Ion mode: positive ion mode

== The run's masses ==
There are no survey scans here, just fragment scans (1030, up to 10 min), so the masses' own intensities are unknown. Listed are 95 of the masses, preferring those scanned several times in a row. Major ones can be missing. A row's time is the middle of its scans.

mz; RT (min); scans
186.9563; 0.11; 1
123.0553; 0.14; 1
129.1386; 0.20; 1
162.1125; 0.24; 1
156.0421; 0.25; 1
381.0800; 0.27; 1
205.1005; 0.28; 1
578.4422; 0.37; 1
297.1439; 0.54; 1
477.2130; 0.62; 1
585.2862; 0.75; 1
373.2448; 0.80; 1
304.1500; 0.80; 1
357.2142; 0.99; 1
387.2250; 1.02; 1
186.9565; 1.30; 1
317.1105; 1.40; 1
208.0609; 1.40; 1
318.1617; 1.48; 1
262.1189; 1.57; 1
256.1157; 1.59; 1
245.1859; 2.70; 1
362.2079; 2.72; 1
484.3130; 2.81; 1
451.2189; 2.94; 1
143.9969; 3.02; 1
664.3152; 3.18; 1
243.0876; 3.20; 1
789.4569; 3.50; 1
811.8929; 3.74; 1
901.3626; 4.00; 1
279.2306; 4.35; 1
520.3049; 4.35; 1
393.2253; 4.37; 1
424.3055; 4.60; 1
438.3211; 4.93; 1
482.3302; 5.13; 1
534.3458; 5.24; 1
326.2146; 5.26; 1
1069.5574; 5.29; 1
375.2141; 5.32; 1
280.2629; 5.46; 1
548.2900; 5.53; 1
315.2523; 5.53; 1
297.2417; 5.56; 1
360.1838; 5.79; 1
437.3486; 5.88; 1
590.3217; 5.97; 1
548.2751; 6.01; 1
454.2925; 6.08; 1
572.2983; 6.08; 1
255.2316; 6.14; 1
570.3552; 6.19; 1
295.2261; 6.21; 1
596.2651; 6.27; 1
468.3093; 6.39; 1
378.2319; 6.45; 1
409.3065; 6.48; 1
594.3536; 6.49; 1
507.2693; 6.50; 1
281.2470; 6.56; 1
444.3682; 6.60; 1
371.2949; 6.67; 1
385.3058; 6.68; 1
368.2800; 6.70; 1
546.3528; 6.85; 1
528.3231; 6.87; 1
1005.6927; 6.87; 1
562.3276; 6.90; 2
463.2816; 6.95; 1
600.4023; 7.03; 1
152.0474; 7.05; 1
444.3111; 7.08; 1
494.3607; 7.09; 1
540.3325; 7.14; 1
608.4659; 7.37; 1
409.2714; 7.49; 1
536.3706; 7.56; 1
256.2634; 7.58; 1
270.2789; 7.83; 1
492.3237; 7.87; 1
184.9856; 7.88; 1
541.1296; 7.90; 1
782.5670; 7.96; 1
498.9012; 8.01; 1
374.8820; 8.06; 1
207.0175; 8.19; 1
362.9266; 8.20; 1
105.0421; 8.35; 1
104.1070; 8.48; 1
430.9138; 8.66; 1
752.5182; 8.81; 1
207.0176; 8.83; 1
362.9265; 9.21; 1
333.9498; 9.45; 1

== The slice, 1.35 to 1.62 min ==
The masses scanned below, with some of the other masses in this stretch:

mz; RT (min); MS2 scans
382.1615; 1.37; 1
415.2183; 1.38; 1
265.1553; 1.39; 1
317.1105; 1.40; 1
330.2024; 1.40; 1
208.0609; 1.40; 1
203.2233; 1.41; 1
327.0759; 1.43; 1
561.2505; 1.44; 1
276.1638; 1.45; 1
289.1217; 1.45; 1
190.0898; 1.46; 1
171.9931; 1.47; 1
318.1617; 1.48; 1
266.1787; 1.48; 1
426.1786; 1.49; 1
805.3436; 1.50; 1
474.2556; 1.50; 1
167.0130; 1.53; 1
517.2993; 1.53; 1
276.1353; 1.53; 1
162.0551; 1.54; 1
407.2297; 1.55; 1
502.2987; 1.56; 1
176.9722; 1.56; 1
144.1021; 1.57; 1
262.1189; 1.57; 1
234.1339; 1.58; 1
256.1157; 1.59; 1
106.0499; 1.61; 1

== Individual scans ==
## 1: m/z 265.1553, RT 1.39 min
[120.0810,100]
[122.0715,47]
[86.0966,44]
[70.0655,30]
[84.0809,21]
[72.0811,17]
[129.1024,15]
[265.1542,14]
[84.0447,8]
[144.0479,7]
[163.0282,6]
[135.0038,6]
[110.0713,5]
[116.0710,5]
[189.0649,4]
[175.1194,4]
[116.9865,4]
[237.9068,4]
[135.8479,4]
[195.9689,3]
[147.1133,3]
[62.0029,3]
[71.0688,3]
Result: Likely Phenylalanylvaline, CC(C)C(NC(=O)C(N)Cc1ccccc1)C(=O)O or a close isomer (C14H20N2O3, [M+H]+). Likely class: Carboxylic acids and derivatives.

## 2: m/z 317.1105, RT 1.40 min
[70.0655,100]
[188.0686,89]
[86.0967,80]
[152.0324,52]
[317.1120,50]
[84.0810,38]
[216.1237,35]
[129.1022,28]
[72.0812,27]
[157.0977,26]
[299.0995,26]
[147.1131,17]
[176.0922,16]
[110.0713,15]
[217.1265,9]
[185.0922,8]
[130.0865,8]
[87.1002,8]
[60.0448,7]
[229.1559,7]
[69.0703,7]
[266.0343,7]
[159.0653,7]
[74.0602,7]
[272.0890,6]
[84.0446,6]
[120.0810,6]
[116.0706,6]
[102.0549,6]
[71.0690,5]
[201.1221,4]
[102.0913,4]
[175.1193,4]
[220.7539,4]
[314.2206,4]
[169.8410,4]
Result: Assigned product ions: 188.0686 C9H11NNaO2+, 70.0655 C4H8N+. [M+Na]+ of C14H18N2O5; best candidate, uncertain: Glutamylphenylalanine, NC(CCC(=O)NC(Cc1ccccc1)C(=O)O)C(=O)O. Likely class: Carboxylic acids and derivatives.
Ranked candidates for C14H18N2O5 [M+Na]+:
Glutamylphenylalanine, NC(CCC(=O)NC(Cc1ccccc1)C(=O)O)C(=O)O: 0.65
something else: 0.35

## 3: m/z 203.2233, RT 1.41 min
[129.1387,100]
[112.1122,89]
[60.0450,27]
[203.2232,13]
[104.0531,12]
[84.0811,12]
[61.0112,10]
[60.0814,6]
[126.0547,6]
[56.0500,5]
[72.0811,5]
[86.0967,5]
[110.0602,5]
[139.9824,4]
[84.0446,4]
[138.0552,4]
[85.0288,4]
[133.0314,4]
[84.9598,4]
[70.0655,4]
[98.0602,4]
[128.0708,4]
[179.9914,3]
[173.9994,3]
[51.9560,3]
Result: Fragment formulas: 129.1387 C7H17N2+, 84.0811 C5H10N+, 60.0814 C3H10N+, 56.0500 C3H6N+. [M+H]+ of C10H26N4; best candidate, uncertain: Spermine, NCCCNCCCCNCCCN. Much of the strong signal is not assigned to this ion.

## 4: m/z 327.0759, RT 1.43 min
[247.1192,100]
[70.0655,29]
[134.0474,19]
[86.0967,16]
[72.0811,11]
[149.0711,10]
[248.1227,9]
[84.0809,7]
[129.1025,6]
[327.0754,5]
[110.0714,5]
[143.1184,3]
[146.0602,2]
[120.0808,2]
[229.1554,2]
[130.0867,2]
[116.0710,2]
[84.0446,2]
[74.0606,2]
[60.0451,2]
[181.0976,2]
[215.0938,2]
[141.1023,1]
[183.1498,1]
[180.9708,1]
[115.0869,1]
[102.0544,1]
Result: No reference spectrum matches. Ranked ion formulas (unconfirmed): C12H15N4O5S+ 0.62. If right, neutral C12H14N4O5S, [M+H]+. Assuming C12H15N4O5S+: fragments: 247.1192 C12H15N4O2+, 70.0655 C4H8N+. Mass differences fit SO3 to 247.1192.

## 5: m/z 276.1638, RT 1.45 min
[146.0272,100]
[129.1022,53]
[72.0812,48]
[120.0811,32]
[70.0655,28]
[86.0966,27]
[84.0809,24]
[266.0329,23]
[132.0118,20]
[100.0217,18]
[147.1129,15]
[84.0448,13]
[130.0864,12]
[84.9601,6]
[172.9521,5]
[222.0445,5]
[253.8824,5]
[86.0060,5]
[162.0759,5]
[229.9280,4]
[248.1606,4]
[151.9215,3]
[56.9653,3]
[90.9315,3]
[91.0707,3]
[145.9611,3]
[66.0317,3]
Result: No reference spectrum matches. Formula: undetermined. Small ions: 147.1129 C6H15N2O2+, 86.0966 C5H12N+, 84.0809 C5H10N+, 72.0812 C4H10N+, 70.0655 C4H8N+.

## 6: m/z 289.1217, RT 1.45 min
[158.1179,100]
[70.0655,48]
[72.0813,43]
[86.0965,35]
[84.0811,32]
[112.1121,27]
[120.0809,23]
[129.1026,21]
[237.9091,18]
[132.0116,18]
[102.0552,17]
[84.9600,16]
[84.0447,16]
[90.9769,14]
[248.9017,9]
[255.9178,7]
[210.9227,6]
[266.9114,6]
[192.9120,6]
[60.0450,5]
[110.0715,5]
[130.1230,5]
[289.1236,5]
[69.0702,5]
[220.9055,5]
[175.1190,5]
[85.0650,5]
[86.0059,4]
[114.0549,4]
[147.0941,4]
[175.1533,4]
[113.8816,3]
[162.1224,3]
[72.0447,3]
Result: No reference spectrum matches. Ranked ion formulas (unconfirmed): C12H21N2O4S+ 0.49. Small ions: 158.1179 C8H16NO2+, 86.0965 C5H12N+, 84.0811 C5H10N+, 72.0813 C4H10N+, 70.0655 C4H8N+.

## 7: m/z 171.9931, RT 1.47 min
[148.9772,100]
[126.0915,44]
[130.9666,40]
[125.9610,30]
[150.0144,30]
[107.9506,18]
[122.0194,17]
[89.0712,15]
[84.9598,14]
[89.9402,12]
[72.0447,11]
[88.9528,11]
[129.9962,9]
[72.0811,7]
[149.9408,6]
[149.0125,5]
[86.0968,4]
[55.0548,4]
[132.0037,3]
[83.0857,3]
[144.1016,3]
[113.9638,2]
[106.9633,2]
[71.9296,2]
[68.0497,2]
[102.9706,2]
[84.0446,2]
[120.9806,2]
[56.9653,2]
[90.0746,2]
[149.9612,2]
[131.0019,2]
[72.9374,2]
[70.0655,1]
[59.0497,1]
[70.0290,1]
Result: Likely inorganic or metal-containing ion.

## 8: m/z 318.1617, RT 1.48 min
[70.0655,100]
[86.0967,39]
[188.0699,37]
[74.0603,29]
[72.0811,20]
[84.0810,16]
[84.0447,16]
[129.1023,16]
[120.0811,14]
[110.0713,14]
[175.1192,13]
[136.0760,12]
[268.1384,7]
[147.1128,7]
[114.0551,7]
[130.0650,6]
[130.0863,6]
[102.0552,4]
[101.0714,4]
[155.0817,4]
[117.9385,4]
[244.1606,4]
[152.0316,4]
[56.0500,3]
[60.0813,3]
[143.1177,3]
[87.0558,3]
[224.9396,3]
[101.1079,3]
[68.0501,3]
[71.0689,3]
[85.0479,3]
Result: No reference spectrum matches. Formula: undetermined. Small ions: 86.0967 C5H12N+, 84.0810 C5H10N+, 74.0603 C3H8NO+, 72.0811 C4H10N+, 70.0655 C4H8N+.

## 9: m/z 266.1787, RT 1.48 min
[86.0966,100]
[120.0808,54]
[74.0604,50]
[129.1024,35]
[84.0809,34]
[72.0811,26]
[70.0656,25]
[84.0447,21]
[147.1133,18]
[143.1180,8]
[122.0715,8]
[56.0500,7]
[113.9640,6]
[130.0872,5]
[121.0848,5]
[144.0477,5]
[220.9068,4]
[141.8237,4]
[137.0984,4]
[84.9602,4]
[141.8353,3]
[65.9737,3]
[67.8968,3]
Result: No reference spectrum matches. Ranked ion formulas (unconfirmed): C12H28NO3S+ 0.15. Small ions: 86.0966 C5H12N+, 74.0604 C3H8NO+, 72.0811 C4H10N+, 56.0500 C3H6N+.

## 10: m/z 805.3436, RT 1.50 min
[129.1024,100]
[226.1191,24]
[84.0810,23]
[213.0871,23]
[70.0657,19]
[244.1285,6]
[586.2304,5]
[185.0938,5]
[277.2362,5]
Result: Peaks explained: 226.1191 C10H16N3O3+, 129.1024 C6H13N2O+, 84.0810 C5H10N+. Likely formula C32H52N8O14S ([M+H]+, ion C32H53N8O14S+).
Ranked candidates for C32H52N8O14S [M+H]+:
CSCCC(NC(=O)C(CC(=O)O)NC(=O)C1CCCN1C(=O)C(CCC(=O)O)NC(=O)C(CCCCN)NC(=O)C(N)CC(=O)O)C(=O)NC(C)C(=O)O (in silico): 0.07
CSCCC(NC(=O)C(CC(=O)O)NC(=O)C1CCCN1C(=O)C(CCCCN)NC(=O)C(CC(=O)O)NC(=O)C(CO)NC(C)=O)C(=O)NC(C)C(=O)O: 0.06
something else: 0.87

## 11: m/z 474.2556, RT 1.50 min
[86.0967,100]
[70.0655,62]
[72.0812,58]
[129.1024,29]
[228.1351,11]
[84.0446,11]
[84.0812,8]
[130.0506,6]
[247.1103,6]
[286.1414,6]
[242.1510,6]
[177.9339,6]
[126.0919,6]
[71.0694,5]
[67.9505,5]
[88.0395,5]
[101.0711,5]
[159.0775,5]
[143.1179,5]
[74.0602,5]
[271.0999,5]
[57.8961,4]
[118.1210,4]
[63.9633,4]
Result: Likely formula C20H35N5O8 ([M+H]+, ion C20H36N5O8+). This scan alone may not settle the call.

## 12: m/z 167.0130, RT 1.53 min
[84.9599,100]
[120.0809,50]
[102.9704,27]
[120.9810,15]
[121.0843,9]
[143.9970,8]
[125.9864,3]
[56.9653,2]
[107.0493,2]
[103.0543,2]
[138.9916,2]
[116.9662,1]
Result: Likely calcium adduct ion: CaC5H7N2O2+.

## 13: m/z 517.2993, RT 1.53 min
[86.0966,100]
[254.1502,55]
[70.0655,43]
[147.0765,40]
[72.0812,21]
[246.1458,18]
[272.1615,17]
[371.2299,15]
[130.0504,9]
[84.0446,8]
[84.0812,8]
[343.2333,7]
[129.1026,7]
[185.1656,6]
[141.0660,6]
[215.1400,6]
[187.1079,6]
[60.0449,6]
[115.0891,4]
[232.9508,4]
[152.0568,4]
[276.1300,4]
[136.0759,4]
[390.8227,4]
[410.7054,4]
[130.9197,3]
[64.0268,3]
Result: Fragment formulas: 254.1502 C12H20N3O3+, 86.0966 C5H12N+. Best ion formula, uncertain: C22H41N6O8+. Likely class: Carboxylic acids and derivatives.

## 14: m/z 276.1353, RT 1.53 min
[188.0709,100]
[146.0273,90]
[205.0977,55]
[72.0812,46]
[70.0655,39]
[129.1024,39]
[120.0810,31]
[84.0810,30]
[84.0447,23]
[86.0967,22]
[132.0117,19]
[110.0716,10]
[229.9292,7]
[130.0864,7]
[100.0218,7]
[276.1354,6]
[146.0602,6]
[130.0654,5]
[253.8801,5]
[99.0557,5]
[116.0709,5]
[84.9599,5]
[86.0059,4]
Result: Fragments: 205.0977 C11H13N2O2+, 188.0709 C11H10NO2+, 72.0812 C4H10N+. Likely Alanyl-tryptophan, CC(N)C(=O)NC(Cc1c[nH]c2ccccc12)C(=O)O or a close isomer (C14H17N3O3, [M+H]+). Likely class: Carboxylic acids and derivatives.

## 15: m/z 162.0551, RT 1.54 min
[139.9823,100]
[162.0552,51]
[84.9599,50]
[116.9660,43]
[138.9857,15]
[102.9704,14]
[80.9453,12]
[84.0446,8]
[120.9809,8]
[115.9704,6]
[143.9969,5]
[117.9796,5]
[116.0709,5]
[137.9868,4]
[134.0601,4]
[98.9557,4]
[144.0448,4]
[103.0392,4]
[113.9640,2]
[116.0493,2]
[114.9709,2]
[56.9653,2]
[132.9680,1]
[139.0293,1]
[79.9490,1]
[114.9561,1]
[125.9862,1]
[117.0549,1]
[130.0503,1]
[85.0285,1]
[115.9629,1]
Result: Likely magnesium adduct ion: MgC3H12N3OS+.

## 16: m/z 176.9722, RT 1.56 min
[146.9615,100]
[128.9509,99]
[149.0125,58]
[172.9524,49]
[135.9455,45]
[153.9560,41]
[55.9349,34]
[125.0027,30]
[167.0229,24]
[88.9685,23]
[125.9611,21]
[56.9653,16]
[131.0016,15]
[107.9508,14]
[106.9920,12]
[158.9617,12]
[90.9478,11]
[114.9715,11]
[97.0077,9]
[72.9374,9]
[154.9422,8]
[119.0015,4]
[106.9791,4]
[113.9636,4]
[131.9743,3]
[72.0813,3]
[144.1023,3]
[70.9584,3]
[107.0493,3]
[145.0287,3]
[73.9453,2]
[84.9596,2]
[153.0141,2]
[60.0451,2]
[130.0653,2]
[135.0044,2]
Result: Likely inorganic or metal-containing ion.

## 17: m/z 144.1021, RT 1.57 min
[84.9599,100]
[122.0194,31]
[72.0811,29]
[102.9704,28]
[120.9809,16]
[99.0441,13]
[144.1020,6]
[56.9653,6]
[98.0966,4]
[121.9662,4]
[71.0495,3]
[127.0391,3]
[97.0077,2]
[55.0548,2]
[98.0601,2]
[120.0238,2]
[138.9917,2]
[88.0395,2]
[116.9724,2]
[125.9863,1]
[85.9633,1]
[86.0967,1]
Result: Fragment formulas: 99.0441 C5H7O2+, 72.0811 C4H10N+. Best ion formula, uncertain: C7H14NO2+. Much of the strong signal is not assigned to this ion.

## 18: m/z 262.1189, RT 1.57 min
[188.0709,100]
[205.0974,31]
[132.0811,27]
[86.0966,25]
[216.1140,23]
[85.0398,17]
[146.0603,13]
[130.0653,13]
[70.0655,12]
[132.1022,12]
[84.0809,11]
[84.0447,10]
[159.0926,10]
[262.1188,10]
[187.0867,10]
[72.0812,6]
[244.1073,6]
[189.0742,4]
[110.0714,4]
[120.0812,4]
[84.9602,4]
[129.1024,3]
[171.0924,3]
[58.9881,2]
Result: Peaks explained: 205.0974 C11H13N2O2+, 188.0709 C11H10NO2+, 132.0811 C9H10N+. Likely Glycyl-tryptophan, NCC(=O)NC(Cc1c[nH]c2ccccc12)C(=O)O or a close isomer (C13H15N3O3, [M+H]+). Likely class: Carboxylic acids and derivatives.

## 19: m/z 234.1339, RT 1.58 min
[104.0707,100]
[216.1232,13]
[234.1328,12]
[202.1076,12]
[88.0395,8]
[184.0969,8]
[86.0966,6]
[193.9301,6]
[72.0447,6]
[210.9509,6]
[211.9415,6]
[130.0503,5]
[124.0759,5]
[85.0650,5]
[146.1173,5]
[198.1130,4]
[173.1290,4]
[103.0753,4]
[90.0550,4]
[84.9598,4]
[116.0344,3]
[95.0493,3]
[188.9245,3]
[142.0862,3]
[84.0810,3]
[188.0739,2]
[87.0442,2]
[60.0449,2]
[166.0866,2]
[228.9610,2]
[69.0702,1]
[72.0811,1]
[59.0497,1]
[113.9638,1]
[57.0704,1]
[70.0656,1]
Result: Fragments: 216.1232 C10H18NO4+, 202.1076 C9H16NO4+, 184.0969 C9H14NO3+, 104.0707 C4H10NO2+, 88.0395 C3H6NO2+, 86.0966 C5H12N+. [M+H]+ of C10H19NO5; best candidate, uncertain: Methyl pantothenate, COC(=O)CCNC(=O)C(O)C(C)(C)CO. Likely class: Carboxylic acids and derivatives.
Ranked candidates for C10H19NO5 [M+H]+:
Methyl pantothenate, COC(=O)CCNC(=O)C(O)C(C)(C)CO: 0.63
something else: 0.37

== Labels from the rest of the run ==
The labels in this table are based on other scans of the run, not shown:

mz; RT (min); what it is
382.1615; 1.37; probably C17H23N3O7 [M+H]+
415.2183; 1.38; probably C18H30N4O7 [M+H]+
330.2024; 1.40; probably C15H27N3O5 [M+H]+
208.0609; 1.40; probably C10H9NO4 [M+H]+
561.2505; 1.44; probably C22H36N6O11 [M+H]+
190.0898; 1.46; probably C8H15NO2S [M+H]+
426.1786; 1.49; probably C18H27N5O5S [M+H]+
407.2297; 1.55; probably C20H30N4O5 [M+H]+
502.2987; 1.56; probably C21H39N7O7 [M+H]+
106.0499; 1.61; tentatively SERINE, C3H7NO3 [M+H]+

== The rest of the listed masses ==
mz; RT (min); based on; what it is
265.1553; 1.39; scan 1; likely Phenylalanylvaline or an isomer, C14H20N2O3 [M+H]+
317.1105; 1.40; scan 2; tentatively Glutamylphenylalanine, C14H18N2O5 [M+Na]+
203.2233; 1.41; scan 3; tentatively Spermine, C10H26N4 [M+H]+ (the spectrum may be mixed)
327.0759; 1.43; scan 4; not assigned
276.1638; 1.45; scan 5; not assigned
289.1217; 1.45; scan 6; not assigned
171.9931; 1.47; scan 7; probably an inorganic or metal-containing ion
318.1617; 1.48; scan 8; not assigned
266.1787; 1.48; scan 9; not assigned
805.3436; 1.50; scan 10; probably C32H52N8O14S [M+H]+
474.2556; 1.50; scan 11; probably C20H35N5O8 [M+H]+
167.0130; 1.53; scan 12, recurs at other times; probably a calcium adduct ion (perhaps background, or a peak's tail)
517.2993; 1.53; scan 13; tentatively C22H41N6O8+
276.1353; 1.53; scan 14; likely Alanyl-tryptophan or an isomer, C14H17N3O3 [M+H]+
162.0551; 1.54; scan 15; probably a magnesium adduct ion
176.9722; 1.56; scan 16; probably an inorganic or metal-containing ion
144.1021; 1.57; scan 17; tentatively C7H14NO2+ (the spectrum may be mixed)
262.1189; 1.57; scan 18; likely Glycyl-tryptophan or an isomer, C13H15N3O3 [M+H]+
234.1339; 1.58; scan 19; tentatively Methyl pantothenate, C10H19NO5 [M+H]+
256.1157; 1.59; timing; probably [M+Na]+ of the molecule that gives 234.1339 (tentatively Methyl pantothenate)

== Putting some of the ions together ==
- At 1.58 min, 2 masses probably come from one molecule, tentatively Methyl pantothenate (C10H19NO5): 234.1339 [M+H]+ and 256.1157 [M+Na]+.